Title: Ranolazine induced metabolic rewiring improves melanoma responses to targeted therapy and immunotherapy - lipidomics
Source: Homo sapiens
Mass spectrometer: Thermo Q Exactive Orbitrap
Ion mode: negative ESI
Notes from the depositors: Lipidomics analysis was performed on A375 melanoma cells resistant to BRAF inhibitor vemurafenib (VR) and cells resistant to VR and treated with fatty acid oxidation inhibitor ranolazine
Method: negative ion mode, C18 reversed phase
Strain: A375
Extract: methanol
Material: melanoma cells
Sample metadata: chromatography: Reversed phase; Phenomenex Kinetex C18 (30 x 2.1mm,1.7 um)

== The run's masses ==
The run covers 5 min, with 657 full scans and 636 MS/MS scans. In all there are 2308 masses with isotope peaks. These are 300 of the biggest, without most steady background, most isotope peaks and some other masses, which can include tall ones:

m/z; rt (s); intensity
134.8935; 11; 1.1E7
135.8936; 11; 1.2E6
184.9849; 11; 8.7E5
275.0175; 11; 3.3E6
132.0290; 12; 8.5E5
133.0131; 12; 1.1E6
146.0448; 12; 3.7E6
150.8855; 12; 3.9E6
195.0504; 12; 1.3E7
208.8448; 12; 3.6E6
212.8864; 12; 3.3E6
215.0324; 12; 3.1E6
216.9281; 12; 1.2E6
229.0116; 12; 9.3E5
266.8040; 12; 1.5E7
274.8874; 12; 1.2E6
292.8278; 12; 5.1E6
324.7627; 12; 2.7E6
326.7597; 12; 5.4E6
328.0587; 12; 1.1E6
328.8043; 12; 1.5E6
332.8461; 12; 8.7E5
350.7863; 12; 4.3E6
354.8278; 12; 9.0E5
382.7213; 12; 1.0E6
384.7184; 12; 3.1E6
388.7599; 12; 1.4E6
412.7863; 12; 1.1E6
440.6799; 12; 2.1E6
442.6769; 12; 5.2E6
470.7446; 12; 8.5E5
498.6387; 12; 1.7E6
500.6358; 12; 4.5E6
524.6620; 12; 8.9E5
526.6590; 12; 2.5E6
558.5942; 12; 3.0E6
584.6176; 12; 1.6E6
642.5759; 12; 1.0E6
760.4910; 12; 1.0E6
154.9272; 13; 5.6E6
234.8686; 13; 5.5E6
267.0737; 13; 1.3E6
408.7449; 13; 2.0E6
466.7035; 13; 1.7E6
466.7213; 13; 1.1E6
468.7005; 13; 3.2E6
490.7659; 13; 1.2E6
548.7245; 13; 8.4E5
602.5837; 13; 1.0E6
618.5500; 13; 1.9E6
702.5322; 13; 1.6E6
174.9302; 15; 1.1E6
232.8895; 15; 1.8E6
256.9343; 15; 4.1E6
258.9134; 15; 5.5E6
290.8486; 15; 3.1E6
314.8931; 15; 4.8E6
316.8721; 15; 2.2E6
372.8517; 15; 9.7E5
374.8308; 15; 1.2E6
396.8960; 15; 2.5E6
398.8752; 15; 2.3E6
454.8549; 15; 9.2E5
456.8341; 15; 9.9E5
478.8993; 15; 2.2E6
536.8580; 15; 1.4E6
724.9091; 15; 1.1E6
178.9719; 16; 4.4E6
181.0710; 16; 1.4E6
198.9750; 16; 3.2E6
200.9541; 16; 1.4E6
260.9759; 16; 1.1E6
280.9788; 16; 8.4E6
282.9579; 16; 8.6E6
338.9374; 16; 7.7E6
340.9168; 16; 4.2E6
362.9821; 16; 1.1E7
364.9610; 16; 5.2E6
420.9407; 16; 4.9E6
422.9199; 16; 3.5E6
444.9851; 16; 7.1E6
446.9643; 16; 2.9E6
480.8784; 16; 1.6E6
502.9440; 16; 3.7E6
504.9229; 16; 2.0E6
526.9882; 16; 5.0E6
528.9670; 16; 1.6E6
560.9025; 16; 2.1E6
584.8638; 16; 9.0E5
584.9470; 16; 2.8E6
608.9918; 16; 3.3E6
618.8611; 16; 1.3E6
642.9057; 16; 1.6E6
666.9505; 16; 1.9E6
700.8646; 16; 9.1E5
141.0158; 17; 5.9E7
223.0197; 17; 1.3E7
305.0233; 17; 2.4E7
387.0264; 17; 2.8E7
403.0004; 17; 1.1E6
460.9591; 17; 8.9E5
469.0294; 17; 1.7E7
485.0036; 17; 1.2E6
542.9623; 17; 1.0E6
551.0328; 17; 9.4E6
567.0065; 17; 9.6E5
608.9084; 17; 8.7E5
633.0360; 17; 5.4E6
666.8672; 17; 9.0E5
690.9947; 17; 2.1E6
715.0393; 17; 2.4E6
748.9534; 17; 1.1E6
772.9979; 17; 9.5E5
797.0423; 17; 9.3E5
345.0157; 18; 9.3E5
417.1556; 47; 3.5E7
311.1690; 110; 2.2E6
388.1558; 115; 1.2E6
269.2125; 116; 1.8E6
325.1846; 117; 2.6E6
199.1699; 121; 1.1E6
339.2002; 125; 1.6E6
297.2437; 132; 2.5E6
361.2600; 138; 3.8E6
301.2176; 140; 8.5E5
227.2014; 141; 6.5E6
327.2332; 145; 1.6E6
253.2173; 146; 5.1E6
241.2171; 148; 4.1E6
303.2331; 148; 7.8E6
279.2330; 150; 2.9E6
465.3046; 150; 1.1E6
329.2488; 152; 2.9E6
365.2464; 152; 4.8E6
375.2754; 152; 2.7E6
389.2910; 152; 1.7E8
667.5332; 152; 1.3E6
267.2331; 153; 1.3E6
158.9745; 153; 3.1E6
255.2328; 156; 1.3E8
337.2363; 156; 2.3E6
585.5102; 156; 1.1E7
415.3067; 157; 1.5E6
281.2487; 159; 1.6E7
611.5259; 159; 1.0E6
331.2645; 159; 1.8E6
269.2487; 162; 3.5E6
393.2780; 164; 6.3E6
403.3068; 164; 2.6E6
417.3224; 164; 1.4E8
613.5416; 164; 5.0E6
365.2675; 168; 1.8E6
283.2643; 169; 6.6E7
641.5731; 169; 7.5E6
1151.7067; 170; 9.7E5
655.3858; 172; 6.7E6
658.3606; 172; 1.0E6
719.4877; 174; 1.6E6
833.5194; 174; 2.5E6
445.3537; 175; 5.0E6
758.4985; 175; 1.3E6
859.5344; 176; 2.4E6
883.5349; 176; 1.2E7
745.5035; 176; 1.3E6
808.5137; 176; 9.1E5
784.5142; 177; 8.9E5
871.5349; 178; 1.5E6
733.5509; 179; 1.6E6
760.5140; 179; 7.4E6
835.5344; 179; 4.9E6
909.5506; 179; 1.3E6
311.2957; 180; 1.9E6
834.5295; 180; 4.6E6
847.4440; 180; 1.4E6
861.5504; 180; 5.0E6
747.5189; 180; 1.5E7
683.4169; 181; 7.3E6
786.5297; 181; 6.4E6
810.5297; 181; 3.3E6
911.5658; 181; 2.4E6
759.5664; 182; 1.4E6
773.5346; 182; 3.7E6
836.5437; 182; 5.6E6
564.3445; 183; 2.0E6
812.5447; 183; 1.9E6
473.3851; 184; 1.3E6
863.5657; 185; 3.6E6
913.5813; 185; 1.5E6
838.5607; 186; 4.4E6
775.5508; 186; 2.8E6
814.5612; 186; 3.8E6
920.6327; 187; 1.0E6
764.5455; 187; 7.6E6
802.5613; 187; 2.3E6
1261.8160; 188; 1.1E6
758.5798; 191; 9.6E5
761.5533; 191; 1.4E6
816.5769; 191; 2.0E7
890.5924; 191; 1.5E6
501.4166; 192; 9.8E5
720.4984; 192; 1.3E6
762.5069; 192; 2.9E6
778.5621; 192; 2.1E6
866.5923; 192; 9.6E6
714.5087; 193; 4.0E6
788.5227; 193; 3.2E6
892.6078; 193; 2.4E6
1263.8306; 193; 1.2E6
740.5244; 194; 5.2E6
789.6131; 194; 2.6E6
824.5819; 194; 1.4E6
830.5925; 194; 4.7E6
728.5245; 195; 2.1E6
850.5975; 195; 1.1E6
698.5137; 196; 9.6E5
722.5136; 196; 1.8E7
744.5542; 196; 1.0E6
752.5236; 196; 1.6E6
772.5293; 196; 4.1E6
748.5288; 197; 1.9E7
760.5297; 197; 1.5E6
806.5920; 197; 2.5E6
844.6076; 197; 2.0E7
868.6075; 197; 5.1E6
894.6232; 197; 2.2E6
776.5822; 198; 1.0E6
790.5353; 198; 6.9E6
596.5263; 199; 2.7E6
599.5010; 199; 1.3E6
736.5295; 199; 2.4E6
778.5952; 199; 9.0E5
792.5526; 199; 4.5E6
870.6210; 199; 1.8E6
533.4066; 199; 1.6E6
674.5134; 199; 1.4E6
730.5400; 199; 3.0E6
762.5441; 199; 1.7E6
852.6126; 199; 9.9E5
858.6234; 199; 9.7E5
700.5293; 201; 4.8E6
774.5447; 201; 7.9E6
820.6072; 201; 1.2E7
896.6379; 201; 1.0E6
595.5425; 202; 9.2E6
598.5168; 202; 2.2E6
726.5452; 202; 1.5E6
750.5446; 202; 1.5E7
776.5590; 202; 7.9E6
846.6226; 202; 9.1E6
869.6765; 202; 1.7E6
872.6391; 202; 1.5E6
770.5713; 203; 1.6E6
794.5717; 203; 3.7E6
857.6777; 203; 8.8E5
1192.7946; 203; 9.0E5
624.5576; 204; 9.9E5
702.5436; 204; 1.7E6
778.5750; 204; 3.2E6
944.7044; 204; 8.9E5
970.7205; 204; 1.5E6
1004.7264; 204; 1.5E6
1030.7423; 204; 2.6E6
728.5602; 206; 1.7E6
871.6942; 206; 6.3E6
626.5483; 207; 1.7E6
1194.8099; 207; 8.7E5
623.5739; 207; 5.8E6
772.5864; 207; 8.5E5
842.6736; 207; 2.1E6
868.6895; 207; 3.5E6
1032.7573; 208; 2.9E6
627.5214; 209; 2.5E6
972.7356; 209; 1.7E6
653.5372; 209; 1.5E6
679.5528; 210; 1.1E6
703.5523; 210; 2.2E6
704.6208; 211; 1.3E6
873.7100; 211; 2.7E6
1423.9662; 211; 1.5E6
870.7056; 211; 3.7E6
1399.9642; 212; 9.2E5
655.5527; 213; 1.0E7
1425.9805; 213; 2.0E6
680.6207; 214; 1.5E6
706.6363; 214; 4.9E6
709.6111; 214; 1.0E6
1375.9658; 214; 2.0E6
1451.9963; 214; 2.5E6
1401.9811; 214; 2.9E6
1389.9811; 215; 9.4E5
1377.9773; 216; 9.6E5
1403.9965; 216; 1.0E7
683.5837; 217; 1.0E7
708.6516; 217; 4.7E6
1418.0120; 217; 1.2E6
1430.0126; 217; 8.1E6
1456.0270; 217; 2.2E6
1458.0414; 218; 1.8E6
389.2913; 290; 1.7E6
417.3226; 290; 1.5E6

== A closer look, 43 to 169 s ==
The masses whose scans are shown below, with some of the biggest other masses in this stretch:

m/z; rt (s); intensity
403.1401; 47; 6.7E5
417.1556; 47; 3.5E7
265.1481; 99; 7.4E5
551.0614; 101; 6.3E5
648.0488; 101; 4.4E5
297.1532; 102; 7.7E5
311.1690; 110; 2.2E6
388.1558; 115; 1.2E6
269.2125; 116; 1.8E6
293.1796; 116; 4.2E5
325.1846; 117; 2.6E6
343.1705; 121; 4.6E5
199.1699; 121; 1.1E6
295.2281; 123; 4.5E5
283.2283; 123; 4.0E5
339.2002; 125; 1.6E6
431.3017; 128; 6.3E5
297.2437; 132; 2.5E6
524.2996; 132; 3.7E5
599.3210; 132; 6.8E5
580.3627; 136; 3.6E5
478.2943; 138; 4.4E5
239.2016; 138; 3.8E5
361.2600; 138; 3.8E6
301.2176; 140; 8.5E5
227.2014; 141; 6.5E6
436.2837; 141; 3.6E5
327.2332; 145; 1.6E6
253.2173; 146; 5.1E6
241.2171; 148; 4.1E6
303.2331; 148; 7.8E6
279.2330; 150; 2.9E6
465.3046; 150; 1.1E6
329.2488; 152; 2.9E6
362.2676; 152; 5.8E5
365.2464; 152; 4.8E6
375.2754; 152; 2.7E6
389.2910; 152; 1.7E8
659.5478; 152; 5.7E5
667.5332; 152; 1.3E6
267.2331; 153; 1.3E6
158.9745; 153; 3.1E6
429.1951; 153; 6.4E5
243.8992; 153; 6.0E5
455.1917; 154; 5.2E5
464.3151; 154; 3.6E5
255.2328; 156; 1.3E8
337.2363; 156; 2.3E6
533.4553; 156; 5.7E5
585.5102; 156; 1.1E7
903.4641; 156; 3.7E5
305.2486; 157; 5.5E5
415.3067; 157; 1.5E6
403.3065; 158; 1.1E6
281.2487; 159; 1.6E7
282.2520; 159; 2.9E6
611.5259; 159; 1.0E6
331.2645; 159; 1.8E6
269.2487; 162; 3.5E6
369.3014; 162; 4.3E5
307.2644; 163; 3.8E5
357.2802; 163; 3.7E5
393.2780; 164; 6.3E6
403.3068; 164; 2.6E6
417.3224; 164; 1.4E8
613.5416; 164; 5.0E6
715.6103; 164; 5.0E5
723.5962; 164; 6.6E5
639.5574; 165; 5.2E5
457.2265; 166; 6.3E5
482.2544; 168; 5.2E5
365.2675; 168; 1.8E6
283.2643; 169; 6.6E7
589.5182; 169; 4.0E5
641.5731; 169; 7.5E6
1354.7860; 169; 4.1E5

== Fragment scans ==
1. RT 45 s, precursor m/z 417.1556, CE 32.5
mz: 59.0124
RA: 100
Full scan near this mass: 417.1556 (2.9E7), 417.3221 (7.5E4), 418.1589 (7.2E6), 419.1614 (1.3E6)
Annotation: The ion is C22H25O8-. A better scan would help confirm this.

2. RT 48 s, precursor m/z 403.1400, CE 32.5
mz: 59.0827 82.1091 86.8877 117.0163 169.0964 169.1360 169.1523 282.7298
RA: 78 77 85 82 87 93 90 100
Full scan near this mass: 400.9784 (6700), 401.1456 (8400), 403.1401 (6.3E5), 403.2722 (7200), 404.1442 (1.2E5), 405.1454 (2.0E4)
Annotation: Tentative composition C21H23O8-. A better scan would help confirm this. Some main peaks are unassigned, so the spectrum may be mixed.

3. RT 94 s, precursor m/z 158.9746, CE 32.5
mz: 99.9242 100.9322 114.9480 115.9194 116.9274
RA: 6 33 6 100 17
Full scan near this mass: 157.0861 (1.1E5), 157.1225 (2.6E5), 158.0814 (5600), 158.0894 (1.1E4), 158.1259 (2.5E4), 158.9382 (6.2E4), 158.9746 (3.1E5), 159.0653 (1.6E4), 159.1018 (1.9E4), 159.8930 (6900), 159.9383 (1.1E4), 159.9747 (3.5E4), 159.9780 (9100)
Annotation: Likely inorganic or metal-containing ion. Estimated probability 0.80.

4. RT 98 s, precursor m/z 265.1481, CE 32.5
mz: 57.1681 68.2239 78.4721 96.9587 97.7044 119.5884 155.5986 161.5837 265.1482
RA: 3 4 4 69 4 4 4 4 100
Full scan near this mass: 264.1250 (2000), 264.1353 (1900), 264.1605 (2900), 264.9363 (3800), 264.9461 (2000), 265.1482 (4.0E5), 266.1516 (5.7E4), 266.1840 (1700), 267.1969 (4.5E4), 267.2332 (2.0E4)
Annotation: Tentative composition C12H25O4S-. A better scan would help confirm this.

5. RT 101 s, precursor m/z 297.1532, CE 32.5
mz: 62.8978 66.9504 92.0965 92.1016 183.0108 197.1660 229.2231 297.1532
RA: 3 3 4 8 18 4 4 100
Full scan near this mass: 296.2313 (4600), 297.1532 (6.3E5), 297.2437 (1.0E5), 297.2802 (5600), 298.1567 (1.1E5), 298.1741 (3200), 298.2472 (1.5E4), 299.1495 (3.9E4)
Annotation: Tentative composition C16H25O3S-. A better scan would help confirm this.

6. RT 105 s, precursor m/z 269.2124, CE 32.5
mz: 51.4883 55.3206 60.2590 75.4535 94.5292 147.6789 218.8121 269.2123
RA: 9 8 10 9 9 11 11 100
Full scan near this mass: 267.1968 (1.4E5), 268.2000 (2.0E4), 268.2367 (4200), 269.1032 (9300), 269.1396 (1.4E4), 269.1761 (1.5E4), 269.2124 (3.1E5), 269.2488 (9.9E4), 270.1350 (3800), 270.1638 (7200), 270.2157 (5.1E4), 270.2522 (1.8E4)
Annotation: The ion is C16H29O3-. A better scan would help confirm this.

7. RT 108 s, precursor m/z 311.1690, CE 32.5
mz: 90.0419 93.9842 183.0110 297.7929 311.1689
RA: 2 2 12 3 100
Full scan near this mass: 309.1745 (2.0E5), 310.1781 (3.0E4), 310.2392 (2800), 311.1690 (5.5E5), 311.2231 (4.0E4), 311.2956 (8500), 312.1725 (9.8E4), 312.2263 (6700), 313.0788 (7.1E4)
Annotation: Tentatively 4-undecan-3-ylbenzenesulfonic acid, CCCCCCCCC(CC)c1ccc(S(=O)(=O)O)cc1 or a related isomer (C17H28O3S, [M-H]-). Estimated probability 0.51.
Fragment ions:
- m/z 183.0110 C8H7O3S-
- m/z 311.1689 C17H27O3S- (precursor)

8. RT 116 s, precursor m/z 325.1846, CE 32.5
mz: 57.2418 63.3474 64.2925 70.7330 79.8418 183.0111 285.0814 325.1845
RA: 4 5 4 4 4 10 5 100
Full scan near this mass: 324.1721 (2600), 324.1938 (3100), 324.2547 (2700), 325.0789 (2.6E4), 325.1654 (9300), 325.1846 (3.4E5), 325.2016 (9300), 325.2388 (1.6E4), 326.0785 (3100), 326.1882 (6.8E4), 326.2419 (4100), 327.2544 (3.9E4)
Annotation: The ion is C18H29O3S-. A better scan would help confirm this.

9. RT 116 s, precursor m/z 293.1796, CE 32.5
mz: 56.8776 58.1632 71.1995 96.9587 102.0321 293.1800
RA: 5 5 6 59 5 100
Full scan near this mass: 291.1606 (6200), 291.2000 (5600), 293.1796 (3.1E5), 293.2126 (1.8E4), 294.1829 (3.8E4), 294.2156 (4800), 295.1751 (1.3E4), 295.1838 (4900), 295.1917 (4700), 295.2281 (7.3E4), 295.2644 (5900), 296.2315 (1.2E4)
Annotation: Tentative composition C14H29O4S-. A better scan would help confirm this.

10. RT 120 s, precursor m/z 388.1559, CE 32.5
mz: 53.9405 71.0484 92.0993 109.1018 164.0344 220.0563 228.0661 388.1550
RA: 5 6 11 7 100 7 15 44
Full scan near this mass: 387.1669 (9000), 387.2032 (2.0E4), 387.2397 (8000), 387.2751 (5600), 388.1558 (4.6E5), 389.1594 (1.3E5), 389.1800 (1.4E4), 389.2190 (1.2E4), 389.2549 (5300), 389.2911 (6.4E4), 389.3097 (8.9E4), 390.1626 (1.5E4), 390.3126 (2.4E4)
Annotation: Tentative composition C24H22NO4-. A better scan would help confirm this. Estimated probability 0.88.
Fragment ions:
- m/z 109.1018 C8H13-
- m/z 164.0344 C8H6NO3-
- m/z 228.0661 C13H10NO3-
- m/z 388.1550 C24H22NO4- (precursor)

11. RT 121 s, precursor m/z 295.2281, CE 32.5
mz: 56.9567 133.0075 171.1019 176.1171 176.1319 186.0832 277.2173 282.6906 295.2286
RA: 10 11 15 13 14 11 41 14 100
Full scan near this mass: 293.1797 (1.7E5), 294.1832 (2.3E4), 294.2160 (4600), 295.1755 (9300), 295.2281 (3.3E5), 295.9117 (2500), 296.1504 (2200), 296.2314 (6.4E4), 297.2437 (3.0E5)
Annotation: A weak lead: FA 18:2;O, C18H32O3, [M-H]-.

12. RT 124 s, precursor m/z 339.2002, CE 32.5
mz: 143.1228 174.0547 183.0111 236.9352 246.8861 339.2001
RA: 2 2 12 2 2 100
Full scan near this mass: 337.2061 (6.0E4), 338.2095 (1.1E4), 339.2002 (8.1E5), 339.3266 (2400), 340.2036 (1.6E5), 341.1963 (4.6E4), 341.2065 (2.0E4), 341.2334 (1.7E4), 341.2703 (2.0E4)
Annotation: Tentative composition C19H31O3S-. Estimated probability 0.53.
Fragment ions:
- m/z 183.0111 C8H7O3S-
- m/z 339.2001 C19H31O3S- (precursor)

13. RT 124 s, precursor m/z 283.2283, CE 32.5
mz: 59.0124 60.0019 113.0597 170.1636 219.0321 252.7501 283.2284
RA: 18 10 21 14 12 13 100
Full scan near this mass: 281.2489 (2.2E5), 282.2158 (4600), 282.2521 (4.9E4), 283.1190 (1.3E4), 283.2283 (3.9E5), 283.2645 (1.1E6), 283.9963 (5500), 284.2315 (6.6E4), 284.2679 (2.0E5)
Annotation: Tentative composition C17H31O3-. A better scan would help confirm this. The spectrum may be mixed.

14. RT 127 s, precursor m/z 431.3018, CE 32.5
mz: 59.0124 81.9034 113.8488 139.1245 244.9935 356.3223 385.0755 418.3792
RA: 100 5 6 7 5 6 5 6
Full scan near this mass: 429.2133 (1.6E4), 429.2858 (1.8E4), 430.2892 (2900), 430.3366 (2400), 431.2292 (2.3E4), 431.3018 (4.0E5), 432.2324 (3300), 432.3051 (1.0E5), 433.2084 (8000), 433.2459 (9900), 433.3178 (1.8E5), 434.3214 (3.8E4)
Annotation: Tentative composition C23H43O7-.

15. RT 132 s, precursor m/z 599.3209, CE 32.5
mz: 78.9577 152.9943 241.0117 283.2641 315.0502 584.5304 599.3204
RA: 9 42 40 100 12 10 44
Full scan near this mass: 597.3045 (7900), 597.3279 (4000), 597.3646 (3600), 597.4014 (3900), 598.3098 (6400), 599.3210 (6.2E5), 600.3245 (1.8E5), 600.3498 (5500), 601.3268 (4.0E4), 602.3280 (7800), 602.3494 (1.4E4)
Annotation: LPI 18:0, C27H53O12P, [M-H]-; lysophosphatidylinositol by its class-specific fragments.
Fragment ions:
- m/z 241.0117 C6H10O8P-
- m/z 283.2641 C18H35O2-
- m/z 599.3204 C27H52O12P- (precursor)

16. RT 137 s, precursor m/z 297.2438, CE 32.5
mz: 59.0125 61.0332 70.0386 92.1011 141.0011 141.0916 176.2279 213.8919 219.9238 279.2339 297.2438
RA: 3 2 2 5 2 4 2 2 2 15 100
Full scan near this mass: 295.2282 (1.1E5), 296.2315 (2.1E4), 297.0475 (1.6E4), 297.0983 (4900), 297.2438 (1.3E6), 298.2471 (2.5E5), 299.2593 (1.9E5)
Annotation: The ion is C18H33O3-.

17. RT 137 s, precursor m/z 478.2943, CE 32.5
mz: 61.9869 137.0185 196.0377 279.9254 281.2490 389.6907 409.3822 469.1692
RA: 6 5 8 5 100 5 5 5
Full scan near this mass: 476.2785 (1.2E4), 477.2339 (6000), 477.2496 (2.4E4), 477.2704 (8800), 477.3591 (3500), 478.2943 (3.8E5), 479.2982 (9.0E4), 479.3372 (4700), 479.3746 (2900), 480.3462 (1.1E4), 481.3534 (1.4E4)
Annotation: LPE 18:1, C23H46NO7P, [M-H]-; lysophosphatidylethanolamine by its class-specific fragments.
Fragment ions:
- m/z 196.0377 C5H11NO5P-
- m/z 281.2490 C18H33O2-

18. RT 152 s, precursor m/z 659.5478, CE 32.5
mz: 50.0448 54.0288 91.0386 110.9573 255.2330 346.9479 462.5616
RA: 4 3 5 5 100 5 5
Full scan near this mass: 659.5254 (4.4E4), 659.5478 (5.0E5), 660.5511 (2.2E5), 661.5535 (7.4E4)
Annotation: Tentative composition C38H75O8-. Estimated probability 0.72.
Fragment ions:
- m/z 255.2330 C16H31O2-

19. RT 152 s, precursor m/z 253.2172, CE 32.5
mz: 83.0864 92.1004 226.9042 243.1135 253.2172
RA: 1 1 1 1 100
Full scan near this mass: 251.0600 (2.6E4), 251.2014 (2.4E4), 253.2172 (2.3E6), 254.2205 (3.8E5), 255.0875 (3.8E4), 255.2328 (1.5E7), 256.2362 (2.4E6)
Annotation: Tentative composition C16H29O2-.

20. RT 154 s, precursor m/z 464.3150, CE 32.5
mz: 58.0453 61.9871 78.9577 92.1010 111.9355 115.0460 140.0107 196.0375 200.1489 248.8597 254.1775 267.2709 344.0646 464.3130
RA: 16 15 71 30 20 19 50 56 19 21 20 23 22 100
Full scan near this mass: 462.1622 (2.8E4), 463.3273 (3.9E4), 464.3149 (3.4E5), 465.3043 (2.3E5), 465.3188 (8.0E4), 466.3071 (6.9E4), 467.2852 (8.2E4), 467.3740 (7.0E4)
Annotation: Tentative composition C23H47NO6P-.

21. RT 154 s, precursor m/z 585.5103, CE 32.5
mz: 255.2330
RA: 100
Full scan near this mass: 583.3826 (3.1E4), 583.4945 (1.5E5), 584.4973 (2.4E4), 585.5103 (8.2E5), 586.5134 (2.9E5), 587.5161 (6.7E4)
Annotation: The ion is C35H69O6-. Estimated probability 0.92. Class: Glycerolipids.
Fragment ions:
- m/z 255.2330 C16H31O2-

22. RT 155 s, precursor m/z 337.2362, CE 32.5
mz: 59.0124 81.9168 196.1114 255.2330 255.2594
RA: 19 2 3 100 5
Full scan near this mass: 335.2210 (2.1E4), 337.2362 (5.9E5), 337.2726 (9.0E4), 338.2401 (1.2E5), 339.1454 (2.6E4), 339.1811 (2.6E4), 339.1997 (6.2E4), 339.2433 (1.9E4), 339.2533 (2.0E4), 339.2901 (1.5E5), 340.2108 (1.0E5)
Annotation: Tentative composition C18H34NaO4-. Another ion of the same compound would help confirm this. Estimated probability 0.80.
Fragment ions:
- m/z 255.2330 C16H31O2- loss of C2H3NaO2

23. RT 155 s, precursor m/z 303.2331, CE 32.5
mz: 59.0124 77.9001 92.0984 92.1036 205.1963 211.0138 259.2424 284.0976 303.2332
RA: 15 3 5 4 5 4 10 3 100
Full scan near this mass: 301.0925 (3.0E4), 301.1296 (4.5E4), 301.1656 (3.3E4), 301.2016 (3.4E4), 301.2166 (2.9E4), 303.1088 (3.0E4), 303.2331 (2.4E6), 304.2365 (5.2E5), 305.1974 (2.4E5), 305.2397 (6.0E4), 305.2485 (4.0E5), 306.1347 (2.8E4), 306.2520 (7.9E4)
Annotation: The ion is C20H31O2-.

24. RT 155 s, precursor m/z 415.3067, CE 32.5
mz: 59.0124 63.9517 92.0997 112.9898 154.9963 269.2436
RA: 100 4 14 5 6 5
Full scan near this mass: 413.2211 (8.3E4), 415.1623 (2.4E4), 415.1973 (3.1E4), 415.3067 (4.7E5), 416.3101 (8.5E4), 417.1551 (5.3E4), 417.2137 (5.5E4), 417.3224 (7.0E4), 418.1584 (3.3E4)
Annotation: Tentative composition C23H43O6-.

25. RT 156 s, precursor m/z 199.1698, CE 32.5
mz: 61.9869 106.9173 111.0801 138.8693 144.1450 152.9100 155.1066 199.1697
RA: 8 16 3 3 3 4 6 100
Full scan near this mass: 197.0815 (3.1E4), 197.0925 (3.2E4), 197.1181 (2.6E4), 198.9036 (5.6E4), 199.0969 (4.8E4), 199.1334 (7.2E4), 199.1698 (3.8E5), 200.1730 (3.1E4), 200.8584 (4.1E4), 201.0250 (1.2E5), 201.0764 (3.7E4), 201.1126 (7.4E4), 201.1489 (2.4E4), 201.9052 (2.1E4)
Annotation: Tentative composition C12H23O2-.

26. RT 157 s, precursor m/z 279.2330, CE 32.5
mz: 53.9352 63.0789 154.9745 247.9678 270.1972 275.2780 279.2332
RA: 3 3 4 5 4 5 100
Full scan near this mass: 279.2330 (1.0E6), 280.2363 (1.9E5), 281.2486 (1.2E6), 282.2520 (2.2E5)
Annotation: Tentative composition C18H31O2-.

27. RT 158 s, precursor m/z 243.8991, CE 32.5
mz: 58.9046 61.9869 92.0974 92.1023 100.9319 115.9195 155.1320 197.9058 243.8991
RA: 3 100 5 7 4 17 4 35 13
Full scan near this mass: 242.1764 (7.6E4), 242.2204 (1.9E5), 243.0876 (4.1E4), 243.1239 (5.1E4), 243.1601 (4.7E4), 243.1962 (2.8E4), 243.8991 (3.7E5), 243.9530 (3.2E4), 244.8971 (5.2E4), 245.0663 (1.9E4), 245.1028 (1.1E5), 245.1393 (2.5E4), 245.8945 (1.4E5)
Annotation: Likely inorganic or metal-containing ion. A better scan would help confirm this. Estimated probability 0.78.

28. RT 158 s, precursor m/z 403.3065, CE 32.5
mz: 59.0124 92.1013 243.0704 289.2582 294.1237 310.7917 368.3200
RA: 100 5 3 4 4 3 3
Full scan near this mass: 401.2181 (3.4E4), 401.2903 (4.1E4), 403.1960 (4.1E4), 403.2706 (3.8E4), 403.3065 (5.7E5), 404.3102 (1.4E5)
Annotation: Tentative composition C22H43O6-.

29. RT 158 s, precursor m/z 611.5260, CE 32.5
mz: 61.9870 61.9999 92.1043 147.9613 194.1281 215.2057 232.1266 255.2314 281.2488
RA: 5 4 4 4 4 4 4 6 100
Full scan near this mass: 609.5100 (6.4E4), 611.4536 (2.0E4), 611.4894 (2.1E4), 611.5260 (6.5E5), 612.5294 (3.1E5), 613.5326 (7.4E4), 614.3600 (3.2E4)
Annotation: Tentative composition C37H71O6-. Estimated probability 0.83.
Fragment ions:
- m/z 281.2488 C18H33O2-

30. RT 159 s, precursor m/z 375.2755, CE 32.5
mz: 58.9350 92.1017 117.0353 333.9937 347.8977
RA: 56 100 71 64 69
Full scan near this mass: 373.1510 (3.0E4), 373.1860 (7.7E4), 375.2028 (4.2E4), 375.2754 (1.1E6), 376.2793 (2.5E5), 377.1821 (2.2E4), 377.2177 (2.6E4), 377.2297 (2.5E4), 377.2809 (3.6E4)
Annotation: Tentative composition C20H39O6-. Some main peaks are unassigned, so the spectrum may be mixed.

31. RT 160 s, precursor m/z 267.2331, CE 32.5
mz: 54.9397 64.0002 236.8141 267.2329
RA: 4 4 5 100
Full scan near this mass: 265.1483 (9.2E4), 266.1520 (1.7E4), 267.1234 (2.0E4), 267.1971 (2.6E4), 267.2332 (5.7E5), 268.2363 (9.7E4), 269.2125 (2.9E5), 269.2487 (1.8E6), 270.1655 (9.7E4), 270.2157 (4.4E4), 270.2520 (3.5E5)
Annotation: Tentative composition C17H31O2-.

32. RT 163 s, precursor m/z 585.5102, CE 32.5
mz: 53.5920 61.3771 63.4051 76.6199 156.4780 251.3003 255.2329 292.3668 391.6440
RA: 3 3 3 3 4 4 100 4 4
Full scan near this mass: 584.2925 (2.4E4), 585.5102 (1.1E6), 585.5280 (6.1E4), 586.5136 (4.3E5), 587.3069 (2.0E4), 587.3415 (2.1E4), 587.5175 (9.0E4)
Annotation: The ion is C35H69O6-. Estimated probability 0.94.
Fragment ions:
- m/z 255.2329 C16H31O2-

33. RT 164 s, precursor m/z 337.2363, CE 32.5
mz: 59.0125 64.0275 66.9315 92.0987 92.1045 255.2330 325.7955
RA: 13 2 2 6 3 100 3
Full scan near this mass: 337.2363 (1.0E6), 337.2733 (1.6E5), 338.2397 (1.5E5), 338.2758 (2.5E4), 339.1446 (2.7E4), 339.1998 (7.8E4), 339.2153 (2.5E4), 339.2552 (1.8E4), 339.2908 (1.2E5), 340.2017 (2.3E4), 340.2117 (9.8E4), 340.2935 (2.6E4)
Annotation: The ion is C18H34NaO4-. Another ion of the same compound would help confirm this. Estimated probability 0.91.
Fragment ions:
- m/z 255.2330 C16H31O2- loss of C2H3NaO2

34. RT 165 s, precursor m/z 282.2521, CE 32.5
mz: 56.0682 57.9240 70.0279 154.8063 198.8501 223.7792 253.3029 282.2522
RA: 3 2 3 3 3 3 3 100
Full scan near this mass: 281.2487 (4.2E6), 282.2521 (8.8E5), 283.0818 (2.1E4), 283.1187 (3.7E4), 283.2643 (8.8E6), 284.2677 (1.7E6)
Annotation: Tentative composition C18H33O2-. What was isolated is the M+1 isotope of that ion.

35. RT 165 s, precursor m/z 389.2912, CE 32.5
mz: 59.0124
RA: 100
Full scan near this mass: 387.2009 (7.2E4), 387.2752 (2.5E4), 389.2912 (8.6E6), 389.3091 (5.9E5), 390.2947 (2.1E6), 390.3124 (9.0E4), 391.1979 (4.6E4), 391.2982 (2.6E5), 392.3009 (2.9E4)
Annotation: Elutes with scan 30, and together they fit one molecule, C19H38O4, as [M+HCOO]- there and [M+CH3COO]- here. So this ion is probably C21H41O6-.

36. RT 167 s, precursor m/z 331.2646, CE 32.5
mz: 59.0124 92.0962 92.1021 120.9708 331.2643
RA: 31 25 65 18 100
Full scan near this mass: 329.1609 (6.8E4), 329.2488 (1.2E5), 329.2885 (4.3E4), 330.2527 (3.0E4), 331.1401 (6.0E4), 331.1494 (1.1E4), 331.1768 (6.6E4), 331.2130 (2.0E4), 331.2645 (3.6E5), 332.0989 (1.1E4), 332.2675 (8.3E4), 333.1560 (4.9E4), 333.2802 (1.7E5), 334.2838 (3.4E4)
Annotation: The ion is C22H35O2-.

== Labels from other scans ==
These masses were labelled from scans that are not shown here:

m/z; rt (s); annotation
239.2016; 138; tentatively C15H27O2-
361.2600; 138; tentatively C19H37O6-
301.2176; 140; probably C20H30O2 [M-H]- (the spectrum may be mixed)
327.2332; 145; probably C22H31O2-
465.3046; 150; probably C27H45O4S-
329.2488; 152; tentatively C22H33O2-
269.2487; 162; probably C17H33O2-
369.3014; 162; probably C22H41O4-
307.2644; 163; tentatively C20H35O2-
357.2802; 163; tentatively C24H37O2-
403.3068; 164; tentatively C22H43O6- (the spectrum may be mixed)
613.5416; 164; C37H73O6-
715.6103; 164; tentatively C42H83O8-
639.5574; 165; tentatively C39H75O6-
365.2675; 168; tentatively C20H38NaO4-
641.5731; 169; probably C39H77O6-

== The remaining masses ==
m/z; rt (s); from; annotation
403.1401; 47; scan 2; tentatively C21H23O8- (the spectrum may be mixed)
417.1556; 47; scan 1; probably C22H25O8-
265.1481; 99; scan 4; tentatively C12H25O4S-
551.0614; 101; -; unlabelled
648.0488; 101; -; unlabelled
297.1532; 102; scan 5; tentatively C16H25O3S-
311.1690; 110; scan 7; tentatively 4-undecan-3-ylbenzenesulfonic acid or an isomer, C17H28O3S [M-H]-, usually a lab contaminant
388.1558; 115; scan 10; tentatively C24H22NO4-
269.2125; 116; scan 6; probably C16H29O3-
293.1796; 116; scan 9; tentatively C14H29O4S-
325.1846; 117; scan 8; probably C18H29O3S-
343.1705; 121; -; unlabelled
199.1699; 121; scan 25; tentatively C12H23O2-
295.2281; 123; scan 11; tentatively FA 18:2;O, C18H32O3 [M-H]-
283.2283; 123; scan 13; tentatively C17H31O3- (the spectrum may be mixed)
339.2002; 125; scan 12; tentatively C19H31O3S-
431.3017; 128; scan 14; tentatively C23H43O7-
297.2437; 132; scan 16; probably C18H33O3-
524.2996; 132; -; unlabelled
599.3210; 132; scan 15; LPI 18:0, C27H53O12P [M-H]-
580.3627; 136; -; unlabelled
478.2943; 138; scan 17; LPE 18:1, C23H46NO7P [M-H]-
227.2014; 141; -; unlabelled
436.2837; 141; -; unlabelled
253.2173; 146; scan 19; tentatively C16H29O2-
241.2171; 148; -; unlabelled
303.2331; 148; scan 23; probably C20H31O2-
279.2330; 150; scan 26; tentatively C18H31O2-
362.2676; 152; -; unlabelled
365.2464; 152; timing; probably [M+Cl]- of the molecule that gives 389.2910 (tentatively C19H38O4)
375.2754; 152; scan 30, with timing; probably [M+HCOO]- of the molecule that gives 389.2910 (tentatively C19H38O4)
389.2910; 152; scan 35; tentatively C21H41O6-, which with 375.2754 and 365.2464 fits [M+CH3COO]- of C19H38O4
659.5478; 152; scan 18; tentatively C38H75O8-
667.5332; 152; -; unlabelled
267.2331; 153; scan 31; tentatively C17H31O2-
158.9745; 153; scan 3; probably an inorganic or metal-containing ion
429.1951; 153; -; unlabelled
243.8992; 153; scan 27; probably an inorganic or metal-containing ion
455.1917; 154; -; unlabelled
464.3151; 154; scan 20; tentatively C23H47NO6P-
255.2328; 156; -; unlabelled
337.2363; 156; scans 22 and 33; tentatively C18H34NaO4-
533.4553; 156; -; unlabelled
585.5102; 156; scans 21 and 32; C35H69O6-
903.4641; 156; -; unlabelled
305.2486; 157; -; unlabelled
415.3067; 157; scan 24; tentatively C23H43O6-
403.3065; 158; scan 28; tentatively C22H43O6-
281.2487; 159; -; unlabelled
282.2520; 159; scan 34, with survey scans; probably an isotope peak of 281.2487
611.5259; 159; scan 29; tentatively C37H71O6-
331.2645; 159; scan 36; probably C22H35O2-
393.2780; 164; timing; probably [M+Cl]- of the molecule that gives 403.3068 (tentatively C21H42O4)
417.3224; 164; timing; probably [M+CH3COO]- of the molecule that gives 403.3068 (tentatively C21H42O4)
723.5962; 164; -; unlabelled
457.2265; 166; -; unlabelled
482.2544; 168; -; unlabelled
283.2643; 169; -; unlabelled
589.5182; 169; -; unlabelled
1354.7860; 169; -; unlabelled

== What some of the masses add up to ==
- At 152 s, 3 masses probably come from one molecule, C19H38O4: 389.2910 [M+CH3COO]-, 375.2754 [M+HCOO]- and 365.2464 [M+Cl]-.
- At 164 s, 3 masses probably come from one molecule, C21H42O4: 403.3068 [M+HCOO]-, 417.3224 [M+CH3COO]- and 393.2780 [M+Cl]-.